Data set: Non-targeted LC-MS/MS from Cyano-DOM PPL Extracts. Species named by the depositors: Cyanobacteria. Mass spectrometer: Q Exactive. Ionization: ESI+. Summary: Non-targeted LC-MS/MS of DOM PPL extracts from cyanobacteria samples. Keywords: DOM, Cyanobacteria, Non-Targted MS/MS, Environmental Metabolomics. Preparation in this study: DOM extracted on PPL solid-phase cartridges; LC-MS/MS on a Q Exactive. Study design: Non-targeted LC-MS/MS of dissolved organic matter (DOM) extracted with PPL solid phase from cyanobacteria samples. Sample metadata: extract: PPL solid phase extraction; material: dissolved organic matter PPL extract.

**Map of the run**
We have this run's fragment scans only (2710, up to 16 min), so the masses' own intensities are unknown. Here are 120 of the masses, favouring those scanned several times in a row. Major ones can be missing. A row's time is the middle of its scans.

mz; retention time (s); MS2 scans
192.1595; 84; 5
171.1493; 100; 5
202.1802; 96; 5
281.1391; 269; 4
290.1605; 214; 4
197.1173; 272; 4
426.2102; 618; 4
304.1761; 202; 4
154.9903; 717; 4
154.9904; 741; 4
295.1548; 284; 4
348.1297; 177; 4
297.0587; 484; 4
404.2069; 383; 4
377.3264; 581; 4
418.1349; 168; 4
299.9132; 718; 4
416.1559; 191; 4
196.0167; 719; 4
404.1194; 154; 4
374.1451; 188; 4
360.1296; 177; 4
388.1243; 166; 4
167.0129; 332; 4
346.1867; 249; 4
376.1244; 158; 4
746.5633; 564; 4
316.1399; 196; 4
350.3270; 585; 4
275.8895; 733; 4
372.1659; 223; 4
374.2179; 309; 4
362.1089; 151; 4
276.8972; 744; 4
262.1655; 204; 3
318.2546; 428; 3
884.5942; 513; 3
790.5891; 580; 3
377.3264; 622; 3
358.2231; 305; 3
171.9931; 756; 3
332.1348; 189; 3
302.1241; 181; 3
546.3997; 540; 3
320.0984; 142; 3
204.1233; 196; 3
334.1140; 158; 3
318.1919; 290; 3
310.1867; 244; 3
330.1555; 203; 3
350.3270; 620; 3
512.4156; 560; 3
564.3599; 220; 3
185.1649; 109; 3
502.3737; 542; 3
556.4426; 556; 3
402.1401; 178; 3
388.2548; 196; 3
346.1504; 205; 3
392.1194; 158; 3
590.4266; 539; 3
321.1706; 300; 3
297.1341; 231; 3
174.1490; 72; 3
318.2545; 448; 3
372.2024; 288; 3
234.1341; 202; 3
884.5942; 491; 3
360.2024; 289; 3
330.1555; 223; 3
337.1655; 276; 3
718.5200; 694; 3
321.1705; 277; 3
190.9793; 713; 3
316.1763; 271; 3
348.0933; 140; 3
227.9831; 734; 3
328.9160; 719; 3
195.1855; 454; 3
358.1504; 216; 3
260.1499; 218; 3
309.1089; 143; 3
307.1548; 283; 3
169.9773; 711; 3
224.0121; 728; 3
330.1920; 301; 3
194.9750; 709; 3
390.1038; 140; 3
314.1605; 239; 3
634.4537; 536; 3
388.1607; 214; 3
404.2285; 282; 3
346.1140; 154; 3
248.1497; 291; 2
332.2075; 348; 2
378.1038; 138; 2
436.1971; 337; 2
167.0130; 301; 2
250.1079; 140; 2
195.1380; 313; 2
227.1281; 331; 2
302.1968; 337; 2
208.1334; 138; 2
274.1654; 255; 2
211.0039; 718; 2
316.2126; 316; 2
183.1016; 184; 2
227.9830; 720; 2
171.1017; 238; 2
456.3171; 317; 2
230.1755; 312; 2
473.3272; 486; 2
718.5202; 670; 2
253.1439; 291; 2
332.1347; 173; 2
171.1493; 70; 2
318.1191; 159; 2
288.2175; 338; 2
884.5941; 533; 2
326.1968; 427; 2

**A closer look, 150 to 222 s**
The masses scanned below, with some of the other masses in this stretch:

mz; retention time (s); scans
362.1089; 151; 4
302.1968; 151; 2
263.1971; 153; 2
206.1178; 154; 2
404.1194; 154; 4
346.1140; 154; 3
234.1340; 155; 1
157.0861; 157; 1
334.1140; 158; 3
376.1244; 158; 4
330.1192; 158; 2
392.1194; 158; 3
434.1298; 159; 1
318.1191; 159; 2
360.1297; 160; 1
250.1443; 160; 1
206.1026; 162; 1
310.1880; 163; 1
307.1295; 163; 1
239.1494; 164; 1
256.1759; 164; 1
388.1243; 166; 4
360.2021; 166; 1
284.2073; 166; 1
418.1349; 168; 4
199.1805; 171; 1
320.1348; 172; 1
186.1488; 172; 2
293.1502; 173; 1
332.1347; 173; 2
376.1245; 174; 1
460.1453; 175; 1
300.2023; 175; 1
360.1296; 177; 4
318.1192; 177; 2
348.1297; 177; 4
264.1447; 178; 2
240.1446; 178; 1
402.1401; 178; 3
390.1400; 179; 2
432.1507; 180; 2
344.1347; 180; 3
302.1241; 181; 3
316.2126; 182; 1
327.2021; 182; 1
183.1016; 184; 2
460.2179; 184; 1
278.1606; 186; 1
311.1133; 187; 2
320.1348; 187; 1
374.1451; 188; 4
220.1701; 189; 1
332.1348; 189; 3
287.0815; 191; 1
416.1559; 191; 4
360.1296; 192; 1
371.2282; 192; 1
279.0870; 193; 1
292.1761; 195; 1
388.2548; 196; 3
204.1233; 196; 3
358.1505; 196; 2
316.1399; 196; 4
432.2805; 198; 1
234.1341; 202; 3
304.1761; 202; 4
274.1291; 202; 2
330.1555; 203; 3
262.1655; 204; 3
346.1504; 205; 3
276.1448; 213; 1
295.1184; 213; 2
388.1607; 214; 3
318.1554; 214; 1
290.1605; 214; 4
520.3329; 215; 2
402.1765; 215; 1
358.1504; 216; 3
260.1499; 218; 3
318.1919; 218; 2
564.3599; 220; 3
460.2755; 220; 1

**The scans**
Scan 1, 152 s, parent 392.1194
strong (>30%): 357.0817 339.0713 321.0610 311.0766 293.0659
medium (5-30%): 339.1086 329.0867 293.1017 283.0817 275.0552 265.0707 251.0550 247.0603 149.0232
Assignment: Likely formula C15H18O11 ([M+NH4]+, ion C15H22NO11+).
Annotated peaks:
- m/z 149.0232 C8H5O3+
- m/z 247.0603 C13H11O5+
- m/z 251.0550 C12H11O6+
- m/z 265.0707 C13H13O6+
- m/z 275.0552 C14H11O6+
- m/z 283.0817 C13H15O7+
- m/z 293.0659 C14H13O7+
- m/z 311.0766 C14H15O8+
- m/z 321.0610 C15H13O8+
- m/z 329.0867 C14H17O9+ (loss of CH5NO2)
- m/z 339.0713 C15H15O9+ (loss of 2 H2O + NH3)
- m/z 357.0817 C15H17O10+ (loss of H2O + NH3)

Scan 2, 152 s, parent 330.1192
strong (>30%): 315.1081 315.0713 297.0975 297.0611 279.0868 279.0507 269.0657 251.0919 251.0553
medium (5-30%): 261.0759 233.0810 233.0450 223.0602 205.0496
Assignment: The ion is C14H20NO8+. A better scan would help confirm this.

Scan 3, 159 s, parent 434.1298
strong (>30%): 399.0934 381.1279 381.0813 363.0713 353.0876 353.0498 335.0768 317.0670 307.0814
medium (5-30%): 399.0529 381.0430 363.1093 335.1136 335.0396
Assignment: Best ion formula, uncertain: C17H24NO12+.
Annotated peaks:
- m/z 307.0814 C15H15O7+
- m/z 317.0670 C16H13O7+
- m/z 335.0396 C15H11O9+
- m/z 335.0768 C16H15O8+
- m/z 353.0498 C15H13O10+
- m/z 353.0876 C16H17O9+
- m/z 363.0713 C17H15O9+
- m/z 381.0813 C17H17O10+ (loss of 2 H2O + NH3)
- m/z 381.1279 C14H23NO11+•
- m/z 399.0934 C17H19O11+ (loss of H2O + NH3)

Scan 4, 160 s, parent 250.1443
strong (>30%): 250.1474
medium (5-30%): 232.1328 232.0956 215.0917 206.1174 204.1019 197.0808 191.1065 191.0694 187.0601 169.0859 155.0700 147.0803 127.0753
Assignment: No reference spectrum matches. Formula: undetermined. Mass differences fit H2O to 232.1328, C2H6O to 204.1019, C3H9N to 191.0694.

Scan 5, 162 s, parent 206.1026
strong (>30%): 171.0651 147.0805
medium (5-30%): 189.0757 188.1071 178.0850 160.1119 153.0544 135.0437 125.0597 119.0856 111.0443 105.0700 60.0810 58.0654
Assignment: Likely formula C8H12O5 ([M+NH4]+, ion C8H16NO5+).
Annotated peaks:
- m/z 111.0443 C6H7O2+
- m/z 125.0597 C7H9O2+
- m/z 135.0437 C8H7O2+
- m/z 153.0544 C8H9O3+ (loss of 2 H2O + NH3)
- m/z 171.0651 C8H11O4+ (loss of H2O + NH3)
- m/z 189.0757 C8H13O5+ (loss of NH3)

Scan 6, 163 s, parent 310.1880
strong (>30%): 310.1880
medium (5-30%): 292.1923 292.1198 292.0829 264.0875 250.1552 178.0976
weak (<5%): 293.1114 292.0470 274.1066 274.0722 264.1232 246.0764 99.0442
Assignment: Best ion formula, uncertain: C13H28NO7+. A better scan would help confirm this.

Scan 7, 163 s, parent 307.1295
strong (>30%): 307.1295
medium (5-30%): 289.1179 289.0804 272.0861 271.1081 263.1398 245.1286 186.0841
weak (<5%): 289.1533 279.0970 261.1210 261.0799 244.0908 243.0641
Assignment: Likely formula C15H18N2O5 ([M+H]+, ion C15H19N2O5+).
Annotated peaks:
- m/z 243.0641 C14H11O4+
- m/z 245.1286 C14H17N2O2+ (loss of CH2O3)
- m/z 263.1398 C14H19N2O3+ (loss of CO2)
- m/z 271.1081 C15H15N2O3+ (loss of 2 H2O)
- m/z 279.0970 C13H15N2O5+ (loss of C2H4)
- m/z 289.1179 C15H17N2O4+ (loss of H2O)
- m/z 307.1295 C15H19N2O5+ precursor
Candidates for C15H18N2O5 [M+H]+, with the chance of each:
- COc1ccc(CCN2C(=O)NC(CCC(=O)O)C2=O)cc1 13%
- Cn1c(C=CCO)c(CO)c2c1C(=O)C=C(NCCO)C2=O 4%
- not listed 83%

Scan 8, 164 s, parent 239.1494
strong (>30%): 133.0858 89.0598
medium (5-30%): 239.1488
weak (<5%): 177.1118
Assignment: Likely pentaethylene glycol, OCCOCCOCCOCCOCCO (C10H22O6, [M+H]+). Class: Organooxygen compounds.
Annotated peaks:
- m/z 89.0598 C4H9O2+
- m/z 133.0858 C6H13O3+
- m/z 177.1118 C8H17O4+ (loss of C2H6O2)
- m/z 239.1488 C10H23O6+ precursor
Candidates for C10H22O6 [M+H]+, with the chance of each:
- pentaethylene glycol, OCCOCCOCCOCCOCCO 90%
- not listed 10%

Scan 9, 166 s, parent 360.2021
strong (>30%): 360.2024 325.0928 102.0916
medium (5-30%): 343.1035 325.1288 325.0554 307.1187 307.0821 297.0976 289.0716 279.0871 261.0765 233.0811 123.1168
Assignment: Likely formula C17H29NO7 ([M+H]+, ion C17H30NO7+).
Annotated peaks:
- m/z 102.0916 C5H12NO+
- m/z 123.1168 C9H15+
- m/z 360.2024 C17H30NO7+ precursor

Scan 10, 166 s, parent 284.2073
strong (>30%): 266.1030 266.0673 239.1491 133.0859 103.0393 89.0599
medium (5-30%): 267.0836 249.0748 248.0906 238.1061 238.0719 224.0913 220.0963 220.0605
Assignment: The ion is C12H30NO6+. A better scan would help confirm this.

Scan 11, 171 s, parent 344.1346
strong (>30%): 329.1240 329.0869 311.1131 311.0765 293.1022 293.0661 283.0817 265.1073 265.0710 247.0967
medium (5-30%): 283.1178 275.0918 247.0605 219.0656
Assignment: Likely formula C15H18O8 ([M+NH4]+, ion C15H22NO8+). A better scan would help confirm this.
Annotated peaks:
- m/z 219.0656 C12H11O4+
- m/z 247.0605 C13H11O5+
- m/z 247.0967 C14H15O4+
- m/z 265.0710 C13H13O6+
- m/z 265.1073 C14H17O5+ (loss of CH5NO3)
- m/z 283.0817 C13H15O7+ (loss of C2H7NO)
- m/z 283.1178 C14H19O6+ (loss of CH3NO2)

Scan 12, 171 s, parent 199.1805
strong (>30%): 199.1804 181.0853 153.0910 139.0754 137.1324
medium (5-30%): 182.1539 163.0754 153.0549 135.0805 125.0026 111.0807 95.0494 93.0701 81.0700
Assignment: The ion is C11H23N2O+.

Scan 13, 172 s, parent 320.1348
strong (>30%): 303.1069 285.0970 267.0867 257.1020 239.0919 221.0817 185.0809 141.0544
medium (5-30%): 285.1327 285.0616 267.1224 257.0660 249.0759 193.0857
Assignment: Likely formula C13H18O8 ([M+NH4]+, ion C13H22NO8+).
Annotated peaks:
- m/z 141.0544 C7H9O3+
- m/z 185.0809 C9H13O4+
- m/z 193.0857 C11H13O3+
- m/z 221.0817 C12H13O4+
- m/z 239.0919 C12H15O5+
- m/z 249.0759 C13H13O5+
- m/z 257.0660 C11H13O7+
- m/z 257.1020 C12H17O6+ (loss of CH5NO2)
- m/z 267.0867 C13H15O6+ (loss of 2 H2O + NH3)
- m/z 285.0970 C13H17O7+ (loss of H2O + NH3)
- m/z 303.1069 C13H19O8+ (loss of NH3)

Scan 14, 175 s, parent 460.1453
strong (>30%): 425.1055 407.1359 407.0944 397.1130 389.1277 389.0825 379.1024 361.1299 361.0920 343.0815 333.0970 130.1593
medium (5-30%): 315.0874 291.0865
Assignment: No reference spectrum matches. Formula: undetermined. By mass alone: 130.1593 C8H20N+.

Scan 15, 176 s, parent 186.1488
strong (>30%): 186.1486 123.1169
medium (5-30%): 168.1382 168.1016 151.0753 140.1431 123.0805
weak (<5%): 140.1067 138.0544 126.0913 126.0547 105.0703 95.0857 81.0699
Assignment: Likely formula C10H19NO2 ([M+H]+, ion C10H20NO2+).
Annotated peaks:
- m/z 81.0699 C6H9+
- m/z 95.0857 C7H11+ (loss of C3H9NO2)
- m/z 105.0703 C8H9+
- m/z 123.0805 C8H11O+
- m/z 123.1169 C9H15+ (loss of CH5NO2)
- m/z 126.0913 C7H12NO+ (loss of C3H8O)
- m/z 140.1067 C8H14NO+ (loss of C2H6O)
- m/z 140.1431 C9H18N+ (loss of CH2O2)
- m/z 168.1382 C10H18NO+ (loss of H2O)
- m/z 186.1486 C10H20NO2+ precursor

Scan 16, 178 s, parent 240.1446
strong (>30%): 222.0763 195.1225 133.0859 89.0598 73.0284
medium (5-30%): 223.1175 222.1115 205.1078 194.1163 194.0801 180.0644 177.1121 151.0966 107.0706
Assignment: Likely 2-[2-[2-(2-hydroxyethoxy)ethoxy]ethoxy]ethyl formate, O=COCCOCCOCCOCCO (C9H18O6, [M+NH4]+).
Annotated peaks:
- m/z 73.0284 C3H5O2+
- m/z 89.0598 C4H9O2+
- m/z 107.0706 C4H11O3+
- m/z 133.0859 C6H13O3+
- m/z 151.0966 C6H15O4+ (loss of C3H7NO2)
- m/z 177.1121 C8H17O4+ (loss of CH5NO2)
- m/z 195.1225 C8H19O5+ (loss of CH3NO)
- m/z 205.1078 C9H17O5+ (loss of H2O + NH3)
- m/z 223.1175 C9H19O6+ (loss of NH3)
Candidates for C9H18O6 [M+NH4]+, with the chance of each:
- 2-[2-[2-(2-hydroxyethoxy)ethoxy]ethoxy]ethyl formate, O=COCCOCCOCCOCCO 72%
- not listed 28%

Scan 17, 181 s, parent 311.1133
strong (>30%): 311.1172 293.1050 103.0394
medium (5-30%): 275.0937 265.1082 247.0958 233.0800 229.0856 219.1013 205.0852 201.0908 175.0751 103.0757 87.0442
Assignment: Likely formula C15H18O7 ([M+H]+, ion C15H19O7+).
Annotated peaks:
- m/z 87.0442 C4H7O2+
- m/z 103.0394 C4H7O3+
- m/z 103.0757 C5H11O2+
- m/z 175.0751 C11H11O2+
- m/z 201.0908 C13H13O2+
- m/z 205.0852 C12H13O3+
- m/z 219.1013 C13H15O3+ (loss of C2H4O4)
- m/z 229.0856 C14H13O3+
- m/z 233.0800 C13H13O4+ (loss of C2H6O3)
- m/z 247.0958 C14H15O4+ (loss of CH2O2 + H2O)
- m/z 265.1082 C14H17O5+ (loss of CH2O2)

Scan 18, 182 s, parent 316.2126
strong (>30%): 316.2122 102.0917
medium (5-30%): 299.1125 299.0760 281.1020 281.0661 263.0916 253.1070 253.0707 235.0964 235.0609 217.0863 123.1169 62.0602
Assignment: Best ion formula, uncertain: C16H30NO5+. A better scan would help confirm this.
Annotated peaks:
- m/z 62.0602 C2H8NO+
- m/z 102.0917 C5H12NO+
- m/z 123.1169 C9H15+
- m/z 316.2122 C16H30NO5+ precursor

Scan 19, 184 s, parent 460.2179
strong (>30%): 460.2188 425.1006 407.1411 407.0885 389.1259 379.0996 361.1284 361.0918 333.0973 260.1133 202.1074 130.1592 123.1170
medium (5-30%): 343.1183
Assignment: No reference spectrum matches. Formula: undetermined. By mass alone: 130.1592 C8H20N+, 123.1170 C9H15+.

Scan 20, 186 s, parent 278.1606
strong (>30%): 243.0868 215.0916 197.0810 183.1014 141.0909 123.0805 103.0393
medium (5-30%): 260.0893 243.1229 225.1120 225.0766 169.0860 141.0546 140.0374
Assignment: Likely formula C12H20O6 ([M+NH4]+, ion C12H24NO6+).
Annotated peaks:
- m/z 103.0393 C4H7O3+
- m/z 123.0805 C8H11O+
- m/z 141.0546 C7H9O3+
- m/z 141.0909 C8H13O2+
- m/z 169.0860 C9H13O3+
- m/z 183.1014 C10H15O3+
- m/z 197.0810 C10H13O4+
- m/z 215.0916 C10H15O5+
- m/z 225.1120 C12H17O4+ (loss of 2 H2O + NH3)
- m/z 243.1229 C12H19O5+ (loss of H2O + NH3)

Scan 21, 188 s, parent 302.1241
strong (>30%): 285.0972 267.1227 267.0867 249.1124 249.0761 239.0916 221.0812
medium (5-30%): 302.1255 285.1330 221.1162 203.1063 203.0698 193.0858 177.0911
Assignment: Best ion formula, uncertain: C13H20NO7+.
Annotated peaks:
- m/z 177.0911 C11H13O2+
- m/z 193.0858 C11H13O3+
- m/z 203.0698 C12H11O3+
- m/z 221.0812 C12H13O4+
- m/z 239.0916 C12H15O5+ (loss of CH5NO2)
- m/z 249.0761 C13H13O5+ (loss of 2 H2O + NH3)
- m/z 267.0867 C13H15O6+ (loss of H2O + NH3)
- m/z 285.0972 C13H17O7+ (loss of NH3)
- m/z 302.1255 C13H20NO7+ precursor

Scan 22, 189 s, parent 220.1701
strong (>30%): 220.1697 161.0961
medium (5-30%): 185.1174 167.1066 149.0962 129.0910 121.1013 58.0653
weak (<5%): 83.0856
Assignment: Best ion formula, uncertain: C14H22NO+.
Annotated peaks:
- m/z 58.0653 C3H8N+
- m/z 83.0856 C6H11+
- m/z 121.1013 C9H13+ (loss of C5H9NO)
- m/z 149.0962 C10H13O+ (loss of C4H9N)
- m/z 161.0961 C11H13O+ (loss of C3H9N)
- m/z 220.1697 C14H22NO+ precursor

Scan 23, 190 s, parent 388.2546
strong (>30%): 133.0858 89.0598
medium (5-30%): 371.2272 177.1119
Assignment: C16H34O9, seen as [M+NH4]+; assigned to Octaethylene glycol, OCCOCCOCCOCCOCCOCCOCCOCCO.
Annotated peaks:
- m/z 89.0598 C4H9O2+
- m/z 133.0858 C6H13O3+
- m/z 177.1119 C8H17O4+
- m/z 371.2272 C16H35O9+ (loss of NH3)
Candidates for C16H34O9 [M+NH4]+, with the chance of each:
- Octaethylene glycol, OCCOCCOCCOCCOCCOCCOCCOCCO 91%
- not listed 9%

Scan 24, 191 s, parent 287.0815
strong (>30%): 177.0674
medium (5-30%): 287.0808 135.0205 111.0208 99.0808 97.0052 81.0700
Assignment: Likely CCC1(COP(C)(=O)OC)COP(C)(=O)OC1 (C9H20O6P2, [M+H]+). Class: Organooxygen compounds.
Annotated peaks:
- m/z 81.0700 C6H9+
- m/z 97.0052 CH6O3P+
- m/z 99.0808 C6H11O+
- m/z 111.0208 C2H8O3P+
- m/z 135.0205 C4H8O3P+
- m/z 177.0674 C7H14O3P+
- m/z 287.0808 C9H21O6P2+ precursor
Candidates for C9H20O6P2 [M+H]+, with the chance of each:
- CCC1(COP(C)(=O)OC)COP(C)(=O)OC1 77%
- not listed 23%

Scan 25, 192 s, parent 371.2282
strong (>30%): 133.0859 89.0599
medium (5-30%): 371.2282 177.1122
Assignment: Appears at about the same time as scan 23, and together they fit one molecule, C16H34O9, as [M+NH4]+ there and [M+H]+ here. [M+H]+ of C16H34O9; best candidate, uncertain: Octaethylene glycol, OCCOCCOCCOCCOCCOCCOCCOCCO.
Annotated peaks:
- m/z 89.0599 C4H9O2+
- m/z 133.0859 C6H13O3+
- m/z 177.1122 C8H17O4+
- m/z 371.2282 C16H35O9+ precursor
Candidates for C16H34O9 [M+H]+, with the chance of each:
- Octaethylene glycol, OCCOCCOCCOCCOCCOCCOCCOCCO 64%
- not listed 36%

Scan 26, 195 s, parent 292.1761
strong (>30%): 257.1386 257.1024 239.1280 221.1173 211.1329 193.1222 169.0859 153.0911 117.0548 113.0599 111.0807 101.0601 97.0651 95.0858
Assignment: Likely formula C13H22O6 ([M+NH4]+, ion C13H26NO6+).
Annotated peaks:
- m/z 95.0858 C7H11+
- m/z 97.0651 C6H9O+
- m/z 101.0601 C5H9O2+
- m/z 111.0807 C7H11O+
- m/z 113.0599 C6H9O2+
- m/z 117.0548 C5H9O3+
- m/z 153.0911 C9H13O2+
- m/z 193.1222 C12H17O2+
- m/z 211.1329 C12H19O3+
- m/z 221.1173 C13H17O3+
- m/z 239.1280 C13H19O4+ (loss of 2 H2O + NH3)
- m/z 257.1386 C13H21O5+ (loss of H2O + NH3)

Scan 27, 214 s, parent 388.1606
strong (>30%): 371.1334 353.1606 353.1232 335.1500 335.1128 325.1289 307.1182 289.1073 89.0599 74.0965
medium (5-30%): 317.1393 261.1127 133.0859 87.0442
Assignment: The ion is C17H26NO9+.
Annotated peaks:
- m/z 87.0442 C4H7O2+
- m/z 89.0599 C4H9O2+
- m/z 133.0859 C6H13O3+
- m/z 261.1127 C15H17O4+
- m/z 289.1073 C16H17O5+
- m/z 307.1182 C16H19O6+
- m/z 325.1289 C16H21O7+ (loss of CH5NO2)
- m/z 335.1128 C17H19O7+ (loss of 2 H2O + NH3)
- m/z 353.1232 C17H21O8+ (loss of H2O + NH3)
- m/z 371.1334 C17H23O9+ (loss of NH3)

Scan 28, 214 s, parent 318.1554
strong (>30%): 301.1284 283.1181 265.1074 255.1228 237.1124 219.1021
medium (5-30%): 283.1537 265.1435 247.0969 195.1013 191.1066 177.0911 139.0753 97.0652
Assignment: The ion is C14H24NO7+. May be an in-source fragment.
Annotated peaks:
- m/z 97.0652 C6H9O+
- m/z 139.0753 C8H11O2+
- m/z 177.0911 C11H13O2+
- m/z 191.1066 C12H15O2+
- m/z 195.1013 C11H15O3+
- m/z 219.1021 C13H15O3+
- m/z 237.1124 C13H17O4+
- m/z 247.0969 C14H15O4+
- m/z 255.1228 C13H19O5+ (loss of CH5NO2)
- m/z 265.1074 C14H17O5+ (loss of 2 H2O + NH3)
- m/z 283.1181 C14H19O6+ (loss of H2O + NH3)
- m/z 301.1284 C14H21O7+ (loss of NH3)

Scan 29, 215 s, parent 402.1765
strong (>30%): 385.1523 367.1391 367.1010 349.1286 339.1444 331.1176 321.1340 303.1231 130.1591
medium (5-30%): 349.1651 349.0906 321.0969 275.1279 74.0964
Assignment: The ion is C18H28NO9+.
Annotated peaks:
- m/z 275.1279 C16H19O4+
- m/z 303.1231 C17H19O5+
- m/z 321.0969 C16H17O7+
- m/z 321.1340 C17H21O6+
- m/z 331.1176 C18H19O6+
- m/z 339.1444 C17H23O7+ (loss of CH5NO2)
- m/z 349.1286 C18H21O7+ (loss of 2 H2O + NH3)
- m/z 367.1391 C18H23O8+ (loss of H2O + NH3)

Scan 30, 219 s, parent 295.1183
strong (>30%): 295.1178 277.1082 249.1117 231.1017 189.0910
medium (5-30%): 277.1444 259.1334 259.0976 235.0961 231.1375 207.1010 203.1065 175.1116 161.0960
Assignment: The ion is C15H19O6+.
Annotated peaks:
- m/z 161.0960 C11H13O+
- m/z 175.1116 C12H15O+
- m/z 189.0910 C12H13O2+
- m/z 203.1065 C13H15O2+ (loss of C2H4O4)
- m/z 207.1010 C12H15O3+ (loss of C3H4O3)
- m/z 231.1017 C14H15O3+ (loss of CH2O2 + H2O)
- m/z 235.0961 C13H15O4+ (loss of C2H4O2)
- m/z 249.1117 C14H17O4+ (loss of CH2O2)
- m/z 259.0976 C15H15O4+ (loss of 2 H2O)
- m/z 277.1082 C15H17O5+ (loss of H2O)
- m/z 295.1178 C15H19O6+ precursor

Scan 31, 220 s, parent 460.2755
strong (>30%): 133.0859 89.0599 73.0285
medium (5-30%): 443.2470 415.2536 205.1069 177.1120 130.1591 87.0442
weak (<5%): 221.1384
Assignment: Likely formula C19H38O11 ([M+NH4]+, ion C19H42NO11+).
Annotated peaks:
- m/z 73.0285 C3H5O2+
- m/z 87.0442 C4H7O2+
- m/z 89.0599 C4H9O2+
- m/z 133.0859 C6H13O3+
- m/z 177.1120 C8H17O4+
- m/z 205.1069 C9H17O5+
- m/z 221.1384 C10H21O5+
- m/z 415.2536 C18H39O10+ (loss of CH3NO)
- m/z 443.2470 C19H39O11+ (loss of NH3)
Candidates for C19H38O11 [M+NH4]+, with the chance of each:
- O=COCCOCCOCCOCCOCCOCCOCCOCCOCCO (in silico) 21%
- not listed 79%

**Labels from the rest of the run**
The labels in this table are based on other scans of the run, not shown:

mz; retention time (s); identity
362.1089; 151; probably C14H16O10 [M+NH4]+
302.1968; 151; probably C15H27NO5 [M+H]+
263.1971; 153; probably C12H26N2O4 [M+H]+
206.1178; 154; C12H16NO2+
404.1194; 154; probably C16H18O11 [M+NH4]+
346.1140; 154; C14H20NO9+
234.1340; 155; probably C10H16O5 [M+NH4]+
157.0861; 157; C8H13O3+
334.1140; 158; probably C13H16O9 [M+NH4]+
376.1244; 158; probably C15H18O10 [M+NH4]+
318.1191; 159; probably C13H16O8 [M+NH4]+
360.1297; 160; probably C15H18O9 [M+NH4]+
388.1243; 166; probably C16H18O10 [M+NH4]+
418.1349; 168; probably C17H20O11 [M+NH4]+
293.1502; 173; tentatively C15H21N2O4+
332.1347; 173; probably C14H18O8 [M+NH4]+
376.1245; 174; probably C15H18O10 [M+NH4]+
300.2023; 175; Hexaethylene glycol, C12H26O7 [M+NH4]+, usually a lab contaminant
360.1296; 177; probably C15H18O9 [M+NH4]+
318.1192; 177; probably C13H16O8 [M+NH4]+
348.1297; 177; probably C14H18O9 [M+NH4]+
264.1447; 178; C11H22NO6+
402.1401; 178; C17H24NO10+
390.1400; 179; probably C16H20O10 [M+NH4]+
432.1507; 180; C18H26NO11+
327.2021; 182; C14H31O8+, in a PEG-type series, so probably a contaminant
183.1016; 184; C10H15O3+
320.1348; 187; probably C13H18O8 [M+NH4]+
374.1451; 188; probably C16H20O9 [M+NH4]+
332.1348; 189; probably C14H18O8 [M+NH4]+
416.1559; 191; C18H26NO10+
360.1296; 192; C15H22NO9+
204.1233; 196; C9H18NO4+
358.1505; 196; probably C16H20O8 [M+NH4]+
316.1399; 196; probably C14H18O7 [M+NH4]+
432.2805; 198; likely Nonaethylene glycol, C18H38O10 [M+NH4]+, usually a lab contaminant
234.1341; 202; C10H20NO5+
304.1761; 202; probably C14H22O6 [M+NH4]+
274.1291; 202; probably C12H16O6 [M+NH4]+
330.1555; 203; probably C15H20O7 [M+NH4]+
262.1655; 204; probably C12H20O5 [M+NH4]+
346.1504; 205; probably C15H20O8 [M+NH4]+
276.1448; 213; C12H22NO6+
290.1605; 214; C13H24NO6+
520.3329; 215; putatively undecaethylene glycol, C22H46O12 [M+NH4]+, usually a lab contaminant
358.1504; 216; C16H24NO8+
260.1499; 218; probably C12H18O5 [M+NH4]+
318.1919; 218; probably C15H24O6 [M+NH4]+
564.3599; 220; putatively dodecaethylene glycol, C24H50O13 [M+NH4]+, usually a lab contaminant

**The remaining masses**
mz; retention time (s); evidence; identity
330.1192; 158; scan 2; probably C14H20NO8+
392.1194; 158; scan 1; probably C15H18O11 [M+NH4]+
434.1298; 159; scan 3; tentatively C17H24NO12+
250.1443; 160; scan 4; unassigned
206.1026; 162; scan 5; probably C8H12O5 [M+NH4]+
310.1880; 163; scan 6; tentatively C13H28NO7+
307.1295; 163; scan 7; probably C15H18N2O5 [M+H]+
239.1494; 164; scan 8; likely pentaethylene glycol, C10H22O6 [M+H]+, usually a lab contaminant
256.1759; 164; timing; probably [M+NH4]+ of the molecule that gives 239.1494 (likely pentaethylene glycol), usually a lab contaminant
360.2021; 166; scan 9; probably C17H29NO7 [M+H]+
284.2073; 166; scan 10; probably C12H30NO6+
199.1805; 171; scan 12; probably C11H23N2O+
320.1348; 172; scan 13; probably C13H18O8 [M+NH4]+
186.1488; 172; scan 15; probably C10H19NO2 [M+H]+
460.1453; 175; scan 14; unassigned
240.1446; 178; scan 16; likely 2-[2-[2-(2-hydroxyethoxy)ethoxy]ethoxy]ethyl formate, C9H18O6 [M+NH4]+, usually a lab contaminant
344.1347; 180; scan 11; probably C15H18O8 [M+NH4]+
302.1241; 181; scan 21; tentatively C13H20NO7+
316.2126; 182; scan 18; tentatively C16H30NO5+
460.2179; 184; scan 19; unassigned
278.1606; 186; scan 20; probably C12H20O6 [M+NH4]+
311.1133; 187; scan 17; probably C15H18O7 [M+H]+
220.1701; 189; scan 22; tentatively C14H22NO+
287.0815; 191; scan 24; likely CCC1(COP(C)(=O)OC)COP(C)(=O)OC1, C9H20O6P2 [M+H]+, usually a lab contaminant
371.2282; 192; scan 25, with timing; probably [M+H]+ of the molecule that gives 388.2548 (Octaethylene glycol), usually a lab contaminant
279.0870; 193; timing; probably [M+H-2H2O]+ of the molecule that gives 332.1348 (C14H18O8)
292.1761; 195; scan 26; probably C13H22O6 [M+NH4]+
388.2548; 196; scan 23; Octaethylene glycol, C16H34O9 [M+NH4]+, usually a lab contaminant
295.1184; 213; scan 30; C15H19O6+
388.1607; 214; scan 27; C17H26NO9+
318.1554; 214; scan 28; C14H24NO7+
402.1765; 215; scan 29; C18H28NO9+
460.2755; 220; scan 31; probably C19H38O11 [M+NH4]+

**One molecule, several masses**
- At 164 s, 2 masses probably come from one molecule, likely pentaethylene glycol (C10H22O6), usually a lab contaminant: 239.1494 [M+H]+ and 256.1759 [M+NH4]+.
- At 189 s, 2 masses probably come from one molecule, C14H18O8: 332.1348 [M+NH4]+ and 279.0870 [M+H-2H2O]+.
- At 196 s, 2 masses probably come from one molecule, Octaethylene glycol (C16H34O9), usually a lab contaminant: 388.2548 [M+NH4]+ and 371.2282 [M+H]+.